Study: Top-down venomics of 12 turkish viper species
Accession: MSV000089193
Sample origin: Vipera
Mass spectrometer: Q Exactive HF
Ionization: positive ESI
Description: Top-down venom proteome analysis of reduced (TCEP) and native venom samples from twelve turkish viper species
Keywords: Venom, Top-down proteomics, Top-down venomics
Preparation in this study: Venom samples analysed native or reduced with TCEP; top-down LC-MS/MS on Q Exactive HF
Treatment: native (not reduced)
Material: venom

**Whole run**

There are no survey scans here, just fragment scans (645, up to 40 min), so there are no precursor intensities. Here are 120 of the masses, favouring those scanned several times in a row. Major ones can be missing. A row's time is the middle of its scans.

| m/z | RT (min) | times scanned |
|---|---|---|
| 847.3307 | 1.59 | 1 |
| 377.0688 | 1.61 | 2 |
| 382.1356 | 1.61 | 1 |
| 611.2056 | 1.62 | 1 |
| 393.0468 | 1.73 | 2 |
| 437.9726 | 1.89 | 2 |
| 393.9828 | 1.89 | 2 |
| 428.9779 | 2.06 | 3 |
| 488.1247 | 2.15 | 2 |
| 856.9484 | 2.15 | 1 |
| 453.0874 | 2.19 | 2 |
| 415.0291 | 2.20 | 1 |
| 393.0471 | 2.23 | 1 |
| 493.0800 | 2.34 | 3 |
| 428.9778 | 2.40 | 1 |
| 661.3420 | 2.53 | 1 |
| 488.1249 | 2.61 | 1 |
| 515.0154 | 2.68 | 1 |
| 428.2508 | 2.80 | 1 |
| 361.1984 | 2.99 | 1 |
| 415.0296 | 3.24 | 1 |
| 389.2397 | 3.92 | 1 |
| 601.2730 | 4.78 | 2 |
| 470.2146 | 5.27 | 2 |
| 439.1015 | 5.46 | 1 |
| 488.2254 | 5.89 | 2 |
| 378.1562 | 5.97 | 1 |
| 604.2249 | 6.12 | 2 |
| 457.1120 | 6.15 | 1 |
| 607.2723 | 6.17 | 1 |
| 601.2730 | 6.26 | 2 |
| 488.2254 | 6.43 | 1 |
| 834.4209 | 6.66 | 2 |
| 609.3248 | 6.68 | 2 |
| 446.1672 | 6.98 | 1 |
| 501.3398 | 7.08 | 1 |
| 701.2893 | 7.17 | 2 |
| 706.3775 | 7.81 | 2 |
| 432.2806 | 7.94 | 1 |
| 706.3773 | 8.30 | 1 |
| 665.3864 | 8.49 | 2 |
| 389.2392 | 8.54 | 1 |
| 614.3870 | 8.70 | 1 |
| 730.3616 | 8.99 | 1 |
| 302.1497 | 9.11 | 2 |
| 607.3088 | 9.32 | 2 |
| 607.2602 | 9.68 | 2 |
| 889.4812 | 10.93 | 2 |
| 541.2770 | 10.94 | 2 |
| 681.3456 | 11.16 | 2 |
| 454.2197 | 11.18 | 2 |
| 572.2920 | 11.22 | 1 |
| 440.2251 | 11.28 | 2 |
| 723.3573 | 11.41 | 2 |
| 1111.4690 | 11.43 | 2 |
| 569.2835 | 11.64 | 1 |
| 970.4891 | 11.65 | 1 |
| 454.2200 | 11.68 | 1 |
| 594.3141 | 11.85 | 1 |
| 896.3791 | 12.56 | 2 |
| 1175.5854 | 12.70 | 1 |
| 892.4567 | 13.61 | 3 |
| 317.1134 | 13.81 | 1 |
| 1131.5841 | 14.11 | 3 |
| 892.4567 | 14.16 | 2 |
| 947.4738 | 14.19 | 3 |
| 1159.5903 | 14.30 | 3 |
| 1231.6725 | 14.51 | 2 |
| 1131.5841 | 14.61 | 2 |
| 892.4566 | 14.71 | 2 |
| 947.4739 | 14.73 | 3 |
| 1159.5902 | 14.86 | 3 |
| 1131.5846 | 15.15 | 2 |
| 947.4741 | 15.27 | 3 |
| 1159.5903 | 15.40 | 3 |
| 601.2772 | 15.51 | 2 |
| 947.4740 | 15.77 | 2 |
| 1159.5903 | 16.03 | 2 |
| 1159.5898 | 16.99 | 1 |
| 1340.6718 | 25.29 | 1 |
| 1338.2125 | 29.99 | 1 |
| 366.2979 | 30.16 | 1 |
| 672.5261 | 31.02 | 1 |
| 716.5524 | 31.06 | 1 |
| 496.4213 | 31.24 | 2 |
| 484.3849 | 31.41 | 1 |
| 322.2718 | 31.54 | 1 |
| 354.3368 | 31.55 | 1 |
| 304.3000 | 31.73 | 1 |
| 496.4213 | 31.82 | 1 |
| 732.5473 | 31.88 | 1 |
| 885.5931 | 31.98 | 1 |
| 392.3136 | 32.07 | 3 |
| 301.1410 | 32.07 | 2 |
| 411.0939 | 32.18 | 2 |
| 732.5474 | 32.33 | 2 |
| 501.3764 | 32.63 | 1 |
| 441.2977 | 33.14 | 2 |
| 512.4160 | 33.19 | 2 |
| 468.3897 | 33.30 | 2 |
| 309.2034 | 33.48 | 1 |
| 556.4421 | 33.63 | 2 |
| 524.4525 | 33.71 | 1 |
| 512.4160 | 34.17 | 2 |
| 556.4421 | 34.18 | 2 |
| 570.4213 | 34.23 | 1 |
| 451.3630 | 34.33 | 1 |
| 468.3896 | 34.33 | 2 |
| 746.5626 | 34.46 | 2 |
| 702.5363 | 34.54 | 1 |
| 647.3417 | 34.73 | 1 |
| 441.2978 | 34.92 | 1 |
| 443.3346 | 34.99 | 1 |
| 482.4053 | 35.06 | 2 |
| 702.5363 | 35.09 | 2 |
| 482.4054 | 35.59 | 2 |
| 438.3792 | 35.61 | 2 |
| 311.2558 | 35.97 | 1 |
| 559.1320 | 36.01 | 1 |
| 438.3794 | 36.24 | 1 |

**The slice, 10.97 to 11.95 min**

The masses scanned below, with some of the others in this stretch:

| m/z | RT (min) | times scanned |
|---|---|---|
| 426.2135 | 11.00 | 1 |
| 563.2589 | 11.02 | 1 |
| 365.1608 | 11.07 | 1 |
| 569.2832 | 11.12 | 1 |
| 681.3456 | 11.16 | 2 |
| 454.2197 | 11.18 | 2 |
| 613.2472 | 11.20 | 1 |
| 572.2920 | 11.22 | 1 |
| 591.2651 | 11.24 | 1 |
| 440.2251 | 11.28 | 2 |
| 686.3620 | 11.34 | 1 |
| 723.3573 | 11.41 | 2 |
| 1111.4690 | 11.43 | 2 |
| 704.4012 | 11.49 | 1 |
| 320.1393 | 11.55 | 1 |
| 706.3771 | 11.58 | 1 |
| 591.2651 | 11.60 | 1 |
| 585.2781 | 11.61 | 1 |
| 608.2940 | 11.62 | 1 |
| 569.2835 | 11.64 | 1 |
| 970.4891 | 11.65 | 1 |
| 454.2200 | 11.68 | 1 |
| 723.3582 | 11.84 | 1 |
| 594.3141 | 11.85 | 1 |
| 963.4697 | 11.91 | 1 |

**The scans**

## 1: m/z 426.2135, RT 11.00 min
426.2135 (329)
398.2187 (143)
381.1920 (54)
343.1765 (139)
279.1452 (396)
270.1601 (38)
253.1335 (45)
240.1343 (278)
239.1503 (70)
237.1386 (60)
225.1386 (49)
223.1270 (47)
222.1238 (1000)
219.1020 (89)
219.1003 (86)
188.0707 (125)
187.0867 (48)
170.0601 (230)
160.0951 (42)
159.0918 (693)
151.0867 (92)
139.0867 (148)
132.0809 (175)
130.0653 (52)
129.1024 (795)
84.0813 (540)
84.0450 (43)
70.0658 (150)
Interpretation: Composition C22H28N5O4+; not identified further.
Peaks: 426.2135: C22H28N5O4+ precursor; 398.2187: C21H28N5O3+ loss of CO; 381.1920: C21H25N4O3+ loss of CH3NO; 343.1765: C18H23N4O3+ loss of C4H5NO; 279.1452: C13H19N4O3+; 253.1335: C16H17N2O+; 240.1343: C11H18N3O3+; 239.1503: C11H19N4O2+; 237.1386: C16H17N2+; 225.1386: C15H17N2+; 222.1238: C11H16N3O2+; 219.1020: C13H15O3+; 188.0707: C11H10NO2+; 187.0867: C11H11N2O+; 170.0601: C11H8NO+; 159.0918: C10H11N2+; 151.0867: C8H11N2O+; 139.0867: C7H11N2O+; 132.0809: C9H10N+; 130.0653: C9H8N+; 129.1024: C6H13N2O+; 84.0813: C5H10N+; 84.0450: C4H6NO+; 70.0658: C4H8N+

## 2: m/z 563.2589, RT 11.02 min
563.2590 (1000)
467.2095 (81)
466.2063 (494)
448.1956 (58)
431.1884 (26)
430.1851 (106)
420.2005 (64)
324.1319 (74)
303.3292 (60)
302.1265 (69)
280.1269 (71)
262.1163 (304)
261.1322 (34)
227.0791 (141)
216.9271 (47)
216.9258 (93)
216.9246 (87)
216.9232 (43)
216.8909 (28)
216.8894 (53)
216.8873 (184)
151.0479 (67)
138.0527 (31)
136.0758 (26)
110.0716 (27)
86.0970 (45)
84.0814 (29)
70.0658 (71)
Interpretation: Tentative composition C27H36N6NaO6+.
Peaks: 563.2590: C27H36N6NaO6+ precursor; 466.2063: C22H29N5NaO5+ loss of C5H7NO; 448.1956: C22H27N5NaO4+; 430.1851: C22H25N5NaO3+; 420.2005: C21H27N5NaO3+; 324.1319: C16H19N3NaO3+; 302.1265: C17H17N3NaO+; 280.1269: C11H19N3NaO4+; 262.1163: C11H17N3NaO3+; 227.0791: C11H12N2NaO2+; 151.0479: C5H8N2NaO2+; 138.0527: C5H9NNaO2+; 136.0758: C8H10NO+; 110.0716: C5H8N3+; 86.0970: C5H12N+; 84.0814: C5H10N+; 70.0658: C4H8N+

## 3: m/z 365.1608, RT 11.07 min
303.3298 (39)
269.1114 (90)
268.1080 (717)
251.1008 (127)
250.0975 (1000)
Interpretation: Formula candidates: C20H21N4O3+, score 0.46.

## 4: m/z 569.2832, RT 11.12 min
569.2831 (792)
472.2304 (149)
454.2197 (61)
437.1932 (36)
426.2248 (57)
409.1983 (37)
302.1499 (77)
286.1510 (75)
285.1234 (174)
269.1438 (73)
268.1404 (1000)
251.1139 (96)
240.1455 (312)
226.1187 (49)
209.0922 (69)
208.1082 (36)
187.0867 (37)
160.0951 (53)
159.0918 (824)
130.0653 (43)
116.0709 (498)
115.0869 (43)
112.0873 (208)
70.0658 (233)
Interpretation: Ion C27H37N8O6+, likely [M+H]+ of C27H36N8O6; structure open.
Chance of each structure for C27H36N8O6 [M+H]+: N=C(N)NCCCC(NC(=O)C1CCC(=O)N1)C(=O)NC(Cc1c[nH]c2ccccc12)C(=O)N1CCCC1C(=O)O (in silico): 0.21; none of these: 0.79
Peaks: 569.2831: C27H37N8O6+ precursor; 472.2304: C22H30N7O5+ loss of C5H7NO; 454.2197: C22H28N7O4+; 426.2248: C21H28N7O3+; 302.1499: C16H20N3O3+; 286.1510: C11H20N5O4+; 285.1234: C16H17N2O3+; 268.1404: C11H18N5O3+; 251.1139: C11H15N4O3+; 240.1455: C10H18N5O2+; 226.1187: C10H16N3O3+; 209.0922: C10H13N2O3+; 159.0918: C10H11N2+; 130.0653: C9H8N+; 116.0709: C5H10NO2+; 115.0869: C5H11N2O+; 112.0873: C5H10N3+; 70.0658: C4H8N+

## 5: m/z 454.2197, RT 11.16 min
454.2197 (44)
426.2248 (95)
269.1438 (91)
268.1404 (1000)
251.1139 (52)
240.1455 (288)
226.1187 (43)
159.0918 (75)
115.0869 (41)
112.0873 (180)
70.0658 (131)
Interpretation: Fragments with one fitting formula: 159.0918 C10H11N2+, 112.0873 C5H10N3+. Formula candidates: C22H28N7O4+, score 0.24.

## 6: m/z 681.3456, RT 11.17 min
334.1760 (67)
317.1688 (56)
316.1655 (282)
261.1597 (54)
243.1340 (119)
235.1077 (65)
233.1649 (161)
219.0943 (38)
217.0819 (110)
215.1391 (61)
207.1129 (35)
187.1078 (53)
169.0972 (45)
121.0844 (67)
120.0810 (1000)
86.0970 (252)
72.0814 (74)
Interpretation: Composition C31H49N6O11+; not identified further. Class: Polypeptides.
Peaks: 334.1760: C17H24N3O4+; 316.1655: C17H22N3O3+; 261.1597: C15H21N2O2+; 243.1340: C11H19N2O4+; 235.1077: C12H15N2O3+; 233.1649: C14H21N2O+; 217.0819: C8H13N2O5+; 215.1391: C10H19N2O3+; 187.1078: C8H15N2O3+; 169.0972: C8H13N2O2+; 120.0810: C8H10N+; 86.0970: C5H12N+; 72.0814: C4H10N+

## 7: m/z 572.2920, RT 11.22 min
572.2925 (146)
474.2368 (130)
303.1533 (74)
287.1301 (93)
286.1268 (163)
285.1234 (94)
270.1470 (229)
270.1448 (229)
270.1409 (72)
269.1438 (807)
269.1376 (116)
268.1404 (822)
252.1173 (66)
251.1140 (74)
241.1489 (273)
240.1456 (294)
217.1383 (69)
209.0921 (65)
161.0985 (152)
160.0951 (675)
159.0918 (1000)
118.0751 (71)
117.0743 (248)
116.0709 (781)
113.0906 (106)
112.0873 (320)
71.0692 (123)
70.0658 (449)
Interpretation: Fragments with one fitting formula: 159.0918 C10H11N2+, 116.0709 C5H10NO2+, 112.0873 C5H10N3+.

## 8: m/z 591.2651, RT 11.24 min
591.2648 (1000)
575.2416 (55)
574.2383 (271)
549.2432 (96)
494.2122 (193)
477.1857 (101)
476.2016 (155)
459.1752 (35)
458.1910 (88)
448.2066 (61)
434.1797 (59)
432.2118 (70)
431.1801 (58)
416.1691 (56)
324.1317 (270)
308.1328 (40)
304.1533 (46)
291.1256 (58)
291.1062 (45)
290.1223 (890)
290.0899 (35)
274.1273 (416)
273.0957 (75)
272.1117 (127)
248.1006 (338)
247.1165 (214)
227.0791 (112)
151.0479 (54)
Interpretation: Ion C27H36N8NaO6+, likely [M+Na]+ of C27H36N8O6; structure open.
Chance of each structure for C27H36N8O6 [M+Na]+: N=C(N)NCCCC(NC(=O)C1CCC(=O)N1)C(=O)NC(Cc1c[nH]c2ccccc12)C(=O)N1CCCC1C(=O)O (in silico): 0.16; none of these: 0.84
Peaks: 591.2648: C27H36N8NaO6+ precursor; 574.2383: C27H33N7NaO6+ loss of NH3; 549.2432: C26H34N6NaO6+ loss of CH2N2; 494.2122: C22H29N7NaO5+ loss of C5H7NO; 477.1857: C22H26N6NaO5+; 476.2016: C22H27N7NaO4+; 458.1910: C22H25N7NaO3+; 448.2066: C21H27N7NaO3+; 324.1317: C16H19N3NaO3+; 308.1328: C11H19N5NaO4+; 291.1062: C11H16N4NaO4+; 290.1223: C11H17N5NaO3+; 273.0957: C11H14N4NaO3+; 248.1006: C10H15N3NaO3+

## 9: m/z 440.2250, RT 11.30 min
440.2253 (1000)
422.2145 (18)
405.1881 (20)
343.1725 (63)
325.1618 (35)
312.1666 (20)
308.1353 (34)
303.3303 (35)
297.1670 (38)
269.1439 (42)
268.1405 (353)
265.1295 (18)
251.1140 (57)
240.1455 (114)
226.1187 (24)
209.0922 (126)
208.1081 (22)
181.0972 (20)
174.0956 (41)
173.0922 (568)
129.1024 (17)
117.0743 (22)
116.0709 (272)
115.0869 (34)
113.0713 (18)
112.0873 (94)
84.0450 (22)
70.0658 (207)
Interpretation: Ion C18H30N7O6+, likely [M+H]+ of C18H29N7O6; structure open. Class: Polypeptides.
Chance of each structure for C18H29N7O6 [M+H]+: N=C(N)NCCCC(NC(=O)C1CCC(=O)N1)C(=O)NCC(=O)N1CCCC1C(=O)O (in silico): 0.21; none of these: 0.79
Peaks: 440.2253: C18H30N7O6+ precursor; 343.1725: C13H23N6O5+ loss of C5H7NO; 325.1618: C13H21N6O4+; 308.1353: C13H18N5O4+; 297.1670: C12H21N6O3+; 268.1405: C11H18N5O3+; 251.1140: C11H15N4O3+; 240.1455: C10H18N5O2+; 226.1187: C10H16N3O3+; 209.0922: C10H13N2O3+; 173.0922: C7H13N2O3+; 116.0709: C5H10NO2+; 115.0869: C5H11N2O+; 112.0873: C5H10N3+; 70.0658: C4H8N+

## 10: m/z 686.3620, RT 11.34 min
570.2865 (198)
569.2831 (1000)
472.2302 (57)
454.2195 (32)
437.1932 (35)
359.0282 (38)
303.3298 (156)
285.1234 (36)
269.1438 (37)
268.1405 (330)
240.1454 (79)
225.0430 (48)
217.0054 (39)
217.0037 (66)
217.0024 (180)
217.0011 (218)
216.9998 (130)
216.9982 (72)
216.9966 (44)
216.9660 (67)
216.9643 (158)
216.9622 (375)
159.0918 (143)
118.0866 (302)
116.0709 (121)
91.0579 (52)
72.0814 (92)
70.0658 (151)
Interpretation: Fragments with one fitting formula: 159.0918 C10H11N2+, 118.0866 C5H12NO2+, 116.0709 C5H10NO2+.

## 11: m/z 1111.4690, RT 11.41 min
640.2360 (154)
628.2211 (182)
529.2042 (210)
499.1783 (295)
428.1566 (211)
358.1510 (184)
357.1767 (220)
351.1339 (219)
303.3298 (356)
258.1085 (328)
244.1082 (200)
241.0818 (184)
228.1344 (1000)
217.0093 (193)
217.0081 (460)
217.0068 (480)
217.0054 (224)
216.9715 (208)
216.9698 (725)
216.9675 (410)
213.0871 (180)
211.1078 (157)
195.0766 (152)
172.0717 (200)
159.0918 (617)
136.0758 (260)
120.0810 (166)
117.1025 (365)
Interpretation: Fragments with one fitting formula: 172.0717 C6H10N3O3+, 159.0918 C10H11N2+, 136.0758 C8H10NO+, 120.0810 C8H10N+, 117.1025 C5H13N2O+.

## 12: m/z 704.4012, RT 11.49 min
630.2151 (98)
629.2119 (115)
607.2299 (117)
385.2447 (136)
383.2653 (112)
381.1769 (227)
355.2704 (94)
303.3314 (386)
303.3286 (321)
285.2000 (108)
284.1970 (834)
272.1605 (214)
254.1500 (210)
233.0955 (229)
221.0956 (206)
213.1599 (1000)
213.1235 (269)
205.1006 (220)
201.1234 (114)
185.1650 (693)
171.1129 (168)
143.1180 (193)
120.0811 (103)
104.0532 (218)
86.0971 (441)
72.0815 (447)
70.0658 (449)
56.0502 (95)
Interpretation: Fragments with one fitting formula: 171.1129 C8H15N2O2+, 143.1180 C7H15N2O+, 120.0811 C8H10N+.

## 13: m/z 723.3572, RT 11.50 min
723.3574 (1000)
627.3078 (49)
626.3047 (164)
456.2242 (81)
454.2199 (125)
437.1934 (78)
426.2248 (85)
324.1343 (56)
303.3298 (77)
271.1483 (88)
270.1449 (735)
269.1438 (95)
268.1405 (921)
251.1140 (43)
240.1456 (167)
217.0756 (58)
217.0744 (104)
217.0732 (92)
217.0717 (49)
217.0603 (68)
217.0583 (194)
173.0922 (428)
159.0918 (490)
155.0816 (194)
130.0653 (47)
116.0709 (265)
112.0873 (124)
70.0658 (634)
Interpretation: Ion C34H47N10O8+, likely [M+H]+ of C34H46N10O8; structure open. Class: Polypeptides.
Chance of each structure for C34H46N10O8 [M+H]+: N=C(N)NCCCC(NC(=O)C1CCC(=O)N1)C(=O)NC(Cc1c[nH]c2ccccc12)C(=O)N1CCCC1C(=O)NCC(=O)N1CCCC1C(=O)O (in silico): 0.20; none of these: 0.80
Peaks: 723.3574: C34H47N10O8+ precursor; 626.3047: C29H40N9O7+ loss of C5H7NO; 456.2242: C23H30N5O5+; 324.1343: C18H18N3O3+; 270.1449: C12H20N3O4+; 268.1405: C11H18N5O3+; 251.1140: C11H15N4O3+; 240.1456: C10H18N5O2+; 217.0756: C15H9N2+; 217.0744: C12H11NO3+•; 217.0732: C10H9N4O2+; 217.0603: C11H9N2O3+; 173.0922: C7H13N2O3+; 159.0918: C10H11N2+; 155.0816: C7H11N2O2+; 130.0653: C9H8N+; 116.0709: C5H10NO2+; 112.0873: C5H10N3+; 70.0658: C4H8N+

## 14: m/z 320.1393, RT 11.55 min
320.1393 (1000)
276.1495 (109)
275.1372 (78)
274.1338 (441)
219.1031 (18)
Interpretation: Tentative composition C19H18N3O2+.
Peaks: 320.1393: C19H18N3O2+ precursor; 276.1495: C18H18N3+ loss of CO2; 274.1338: C18H16N3+ loss of CH2O2

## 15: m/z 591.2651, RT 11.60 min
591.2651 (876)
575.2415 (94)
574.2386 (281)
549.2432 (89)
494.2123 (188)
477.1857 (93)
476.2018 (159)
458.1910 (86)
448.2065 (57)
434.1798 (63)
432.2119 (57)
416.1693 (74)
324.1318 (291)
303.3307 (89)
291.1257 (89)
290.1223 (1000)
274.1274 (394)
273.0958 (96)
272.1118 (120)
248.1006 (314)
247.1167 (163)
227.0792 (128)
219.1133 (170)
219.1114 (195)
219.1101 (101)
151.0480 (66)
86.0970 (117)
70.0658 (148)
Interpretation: Ion C27H36N8NaO6+, likely [M+Na]+ of C27H36N8O6; structure open.
Chance of each structure for C27H36N8O6 [M+Na]+: N=C(N)NCCCC(NC(=O)C1CCC(=O)N1)C(=O)NC(Cc1c[nH]c2ccccc12)C(=O)N1CCCC1C(=O)O (in silico): 0.16; none of these: 0.84
Peaks: 591.2651: C27H36N8NaO6+ precursor; 574.2386: C27H33N7NaO6+ loss of NH3; 549.2432: C26H34N6NaO6+ loss of CH2N2; 494.2123: C22H29N7NaO5+ loss of C5H7NO; 477.1857: C22H26N6NaO5+; 476.2018: C22H27N7NaO4+; 458.1910: C22H25N7NaO3+; 448.2065: C21H27N7NaO3+; 324.1318: C16H19N3NaO3+; 290.1223: C11H17N5NaO3+; 273.0958: C11H14N4NaO3+; 248.1006: C10H15N3NaO3+; 247.1167: C10H16N4NaO2+; 219.1133: C12H15N2O2+; 86.0970: C5H12N+; 70.0658: C4H8N+

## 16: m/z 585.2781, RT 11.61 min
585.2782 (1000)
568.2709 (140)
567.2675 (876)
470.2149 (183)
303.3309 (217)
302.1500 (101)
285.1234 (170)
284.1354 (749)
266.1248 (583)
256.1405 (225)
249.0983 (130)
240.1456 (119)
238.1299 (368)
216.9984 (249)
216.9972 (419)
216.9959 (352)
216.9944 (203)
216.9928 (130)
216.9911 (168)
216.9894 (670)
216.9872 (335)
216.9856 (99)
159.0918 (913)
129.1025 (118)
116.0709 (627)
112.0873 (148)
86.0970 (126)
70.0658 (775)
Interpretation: Tentative composition C27H37N8O7+.
Peaks: 585.2782: C27H37N8O7+ precursor; 567.2675: C27H35N8O6+ loss of H2O; 470.2149: C22H28N7O5+; 302.1500: C16H20N3O3+; 285.1234: C16H17N2O3+; 284.1354: C11H18N5O4+; 266.1248: C11H16N5O3+; 256.1405: C10H18N5O3+; 249.0983: C11H13N4O3+; 240.1456: C10H18N5O2+; 238.1299: C10H16N5O2+; 216.9972: C5H3N3O7+•; 159.0918: C10H11N2+; 129.1025: C6H13N2O+; 116.0709: C5H10NO2+; 112.0873: C5H10N3+; 86.0970: C5H12N+; 70.0658: C4H8N+

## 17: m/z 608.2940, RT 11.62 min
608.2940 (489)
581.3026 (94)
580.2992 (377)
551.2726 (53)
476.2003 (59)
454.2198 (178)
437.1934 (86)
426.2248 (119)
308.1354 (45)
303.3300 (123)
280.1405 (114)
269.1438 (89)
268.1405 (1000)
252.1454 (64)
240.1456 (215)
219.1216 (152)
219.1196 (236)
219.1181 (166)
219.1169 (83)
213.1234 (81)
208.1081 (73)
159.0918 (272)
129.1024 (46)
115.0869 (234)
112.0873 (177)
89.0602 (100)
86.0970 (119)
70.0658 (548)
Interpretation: Ion C29H38N9O6+, likely [M+H]+ of C29H37N9O6; structure open.
Chance of each structure for C29H37N9O6 [M+H]+: N=C(N)NCCCC(NC(=O)C1CCC(=O)N1)C(=O)NC(Cc1c[nH]c2ccccc12)C(=O)N1CCCC1C(=O)N=CC=O (in silico): 0.10; none of these: 0.90
Peaks: 608.2940: C29H38N9O6+ precursor; 580.2992: C28H38N9O5+ loss of CO; 551.2726: C27H35N8O5+ loss of C2H3NO; 476.2003: C19H26N9O6+; 454.2198: C22H28N7O4+; 437.1934: C22H25N6O4+; 426.2248: C21H28N7O3+; 308.1354: C13H18N5O4+; 280.1405: C12H18N5O3+; 268.1405: C11H18N5O3+; 240.1456: C10H18N5O2+; 219.1196: C6H15N6O3+; 219.1181: C17H15+; 219.1169: C17H15+; 213.1234: C10H17N2O3+; 208.1081: C10H14N3O2+; 159.0918: C10H11N2+; 129.1024: C6H13N2O+; 115.0869: C5H11N2O+; 112.0873: C5H10N3+; 86.0970: C5H12N+; 70.0658: C4H8N+

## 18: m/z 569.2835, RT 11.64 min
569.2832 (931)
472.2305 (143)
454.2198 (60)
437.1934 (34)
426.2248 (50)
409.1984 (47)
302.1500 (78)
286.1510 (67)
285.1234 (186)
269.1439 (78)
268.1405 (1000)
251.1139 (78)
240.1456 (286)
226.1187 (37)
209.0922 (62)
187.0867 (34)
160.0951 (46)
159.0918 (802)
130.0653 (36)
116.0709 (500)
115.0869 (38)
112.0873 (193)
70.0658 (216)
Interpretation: Appears at about the same time as scan 15, and together they fit one molecule, C27H36N8O6, as [M+Na]+ there and [M+H]+ here. So this ion is probably C27H37N8O6+.
Chance of each structure for C27H36N8O6 [M+H]+: N=C(N)NCCCC(NC(=O)C1CCC(=O)N1)C(=O)NC(Cc1c[nH]c2ccccc12)C(=O)N1CCCC1C(=O)O (in silico): 0.21; none of these: 0.79
Peaks: 569.2832: C27H37N8O6+ precursor; 472.2305: C22H30N7O5+ loss of C5H7NO; 454.2198: C22H28N7O4+; 426.2248: C21H28N7O3+; 409.1984: C21H25N6O3+; 302.1500: C16H20N3O3+; 286.1510: C11H20N5O4+; 285.1234: C16H17N2O3+; 268.1405: C11H18N5O3+; 251.1139: C11H15N4O3+; 240.1456: C10H18N5O2+; 209.0922: C10H13N2O3+; 159.0918: C10H11N2+; 116.0709: C5H10NO2+; 112.0873: C5H10N3+; 70.0658: C4H8N+

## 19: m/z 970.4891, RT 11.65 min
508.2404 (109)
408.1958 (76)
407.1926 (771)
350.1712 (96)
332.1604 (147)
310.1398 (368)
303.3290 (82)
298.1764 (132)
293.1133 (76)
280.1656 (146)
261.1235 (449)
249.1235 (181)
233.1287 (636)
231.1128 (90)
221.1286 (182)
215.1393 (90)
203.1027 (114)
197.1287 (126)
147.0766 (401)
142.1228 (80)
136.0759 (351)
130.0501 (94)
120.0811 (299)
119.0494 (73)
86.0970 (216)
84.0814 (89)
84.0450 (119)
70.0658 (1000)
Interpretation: Fragments with one fitting formula: 147.0766 C5H11N2O3+, 142.1228 C8H16NO+, 136.0759 C8H10NO+, 130.0501 C5H8NO3+, 120.0811 C8H10N+, 86.0970 C5H12N+, 84.0814 C5H10N+, 84.0450 C4H6NO+.

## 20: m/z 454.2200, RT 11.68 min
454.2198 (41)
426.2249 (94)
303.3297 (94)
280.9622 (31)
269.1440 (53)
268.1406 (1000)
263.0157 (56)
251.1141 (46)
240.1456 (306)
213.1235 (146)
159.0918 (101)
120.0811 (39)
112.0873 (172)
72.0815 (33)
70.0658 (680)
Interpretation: Fragments with one fitting formula: 159.0918 C10H11N2+, 112.0873 C5H10N3+.

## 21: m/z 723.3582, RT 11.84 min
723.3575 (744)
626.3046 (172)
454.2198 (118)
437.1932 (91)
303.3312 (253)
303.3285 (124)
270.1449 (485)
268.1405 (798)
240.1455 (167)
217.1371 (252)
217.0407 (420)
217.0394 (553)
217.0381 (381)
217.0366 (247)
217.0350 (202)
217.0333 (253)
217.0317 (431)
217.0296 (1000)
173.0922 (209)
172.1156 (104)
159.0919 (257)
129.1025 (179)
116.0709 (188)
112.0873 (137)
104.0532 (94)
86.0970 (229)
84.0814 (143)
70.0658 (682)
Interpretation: Ion C34H47N10O8+, likely [M+H]+ of C34H46N10O8; structure open. This scan alone may not settle the call.
Chance of each structure for C34H46N10O8 [M+H]+: N=C(N)NCCCC(NC(=O)C1CCC(=O)N1)C(=O)NC(Cc1c[nH]c2ccccc12)C(=O)N1CCCC1C(=O)NCC(=O)N1CCCC1C(=O)O (in silico): 0.15; none of these: 0.85
Peaks: 723.3575: C34H47N10O8+ precursor; 626.3046: C29H40N9O7+ loss of C5H7NO; 270.1449: C12H20N3O4+; 268.1405: C11H18N5O3+; 240.1455: C10H18N5O2+; 217.0366: C9H5N4O3+; 173.0922: C7H13N2O3+; 159.0919: C10H11N2+; 129.1025: C6H13N2O+; 116.0709: C5H10NO2+; 112.0873: C5H10N3+; 86.0970: C5H12N+; 84.0814: C5H10N+; 70.0658: C4H8N+

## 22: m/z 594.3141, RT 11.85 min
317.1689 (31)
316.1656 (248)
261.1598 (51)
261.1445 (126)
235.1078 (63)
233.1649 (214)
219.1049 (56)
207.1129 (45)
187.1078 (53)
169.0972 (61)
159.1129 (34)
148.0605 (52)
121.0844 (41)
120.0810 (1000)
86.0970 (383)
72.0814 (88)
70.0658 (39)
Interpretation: Tentative composition C28H44N5O9+.
Chance of each structure for C28H43N5O9 [M+H]+: CC(C)CC(N)C(=O)NC(Cc1ccccc1)C(=O)NC(CO)C(=O)NC(C(=O)NC(CCC(=O)O)C(=O)O)C(C)C (in silico): 0.05; CC(C)CC(NC(=O)C(NC(=O)C(N)CCC(=O)O)C(C)C)C(=O)NC(Cc1ccccc1)C(=O)NC(CO)C(=O)O: 0.05; CCC(C)C(NC(=O)C(N)Cc1ccccc1)C(=O)NC(CO)C(=O)NC(C(=O)NC(CCC(=O)O)C(=O)O)C(C)C (in silico): 0.03; none of these: 0.87
Peaks: 316.1656: C17H22N3O3+; 261.1598: C15H21N2O2+; 261.1445: C11H21N2O5+; 235.1078: C12H15N2O3+; 233.1649: C14H21N2O+; 207.1129: C11H15N2O2+; 187.1078: C8H15N2O3+; 169.0972: C8H13N2O2+; 148.0605: C5H10NO4+; 120.0810: C8H10N+; 86.0970: C5H12N+; 72.0814: C4H10N+

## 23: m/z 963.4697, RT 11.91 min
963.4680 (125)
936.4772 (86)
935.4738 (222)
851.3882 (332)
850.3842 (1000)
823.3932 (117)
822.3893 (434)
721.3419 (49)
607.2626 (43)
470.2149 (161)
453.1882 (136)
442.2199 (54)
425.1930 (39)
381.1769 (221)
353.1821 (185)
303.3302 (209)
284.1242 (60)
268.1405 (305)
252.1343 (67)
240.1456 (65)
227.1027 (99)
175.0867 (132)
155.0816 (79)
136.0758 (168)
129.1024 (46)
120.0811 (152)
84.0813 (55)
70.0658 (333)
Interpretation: Fragments with one fitting formula: 155.0816 C7H11N2O2+, 136.0758 C8H10NO+, 120.0811 C8H10N+, 84.0813 C5H10N+.

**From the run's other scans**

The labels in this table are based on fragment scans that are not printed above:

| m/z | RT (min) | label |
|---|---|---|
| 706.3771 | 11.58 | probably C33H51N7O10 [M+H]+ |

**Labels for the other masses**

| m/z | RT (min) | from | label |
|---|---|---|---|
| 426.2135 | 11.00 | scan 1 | C22H28N5O4+ |
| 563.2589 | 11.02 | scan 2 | tentatively C27H36N6NaO6+ |
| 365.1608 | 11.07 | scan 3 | unassigned |
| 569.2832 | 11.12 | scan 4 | probably C27H36N8O6 [M+H]+ |
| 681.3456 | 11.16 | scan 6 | C31H49N6O11+ |
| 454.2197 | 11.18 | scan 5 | unassigned |
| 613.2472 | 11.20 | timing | probably [M+2Na-H]+ of the molecule that gives 569.2832 (C27H36N8O6) |
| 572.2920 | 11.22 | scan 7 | unassigned |
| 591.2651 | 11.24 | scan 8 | probably C27H36N8O6 [M+Na]+ |
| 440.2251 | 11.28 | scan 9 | probably C18H29N7O6 [M+H]+ |
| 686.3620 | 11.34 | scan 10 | unassigned |
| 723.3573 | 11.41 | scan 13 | probably C34H46N10O8 [M+H]+ |
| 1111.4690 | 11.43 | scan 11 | unassigned |
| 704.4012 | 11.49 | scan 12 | unassigned |
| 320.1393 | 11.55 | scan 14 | tentatively C19H18N3O2+ |
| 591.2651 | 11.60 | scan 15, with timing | probably [M+Na]+ of the molecule that gives 569.2835 (C27H36N8O6) |
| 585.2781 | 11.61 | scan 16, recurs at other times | tentatively C27H37N8O7+ (perhaps background, or a peak's tail) |
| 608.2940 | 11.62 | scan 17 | probably C29H37N9O6 [M+H]+ |
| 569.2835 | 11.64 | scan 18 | probably C27H36N8O6 [M+H]+ |
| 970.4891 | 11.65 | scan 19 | unassigned |
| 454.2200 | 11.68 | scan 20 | unassigned |
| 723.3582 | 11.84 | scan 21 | probably C34H46N10O8 [M+H]+ |
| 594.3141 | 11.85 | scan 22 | tentatively C28H44N5O9+ |
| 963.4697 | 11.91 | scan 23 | unassigned |

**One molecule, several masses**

- At 11.12 min, 2 masses probably come from one molecule, C27H36N8O6: 569.2832 [M+H]+ and 613.2472 [M+2Na-H]+.
- At 11.64 min, 2 masses probably come from one molecule, C27H36N8O6: 569.2835 [M+H]+ and 591.2651 [M+Na]+.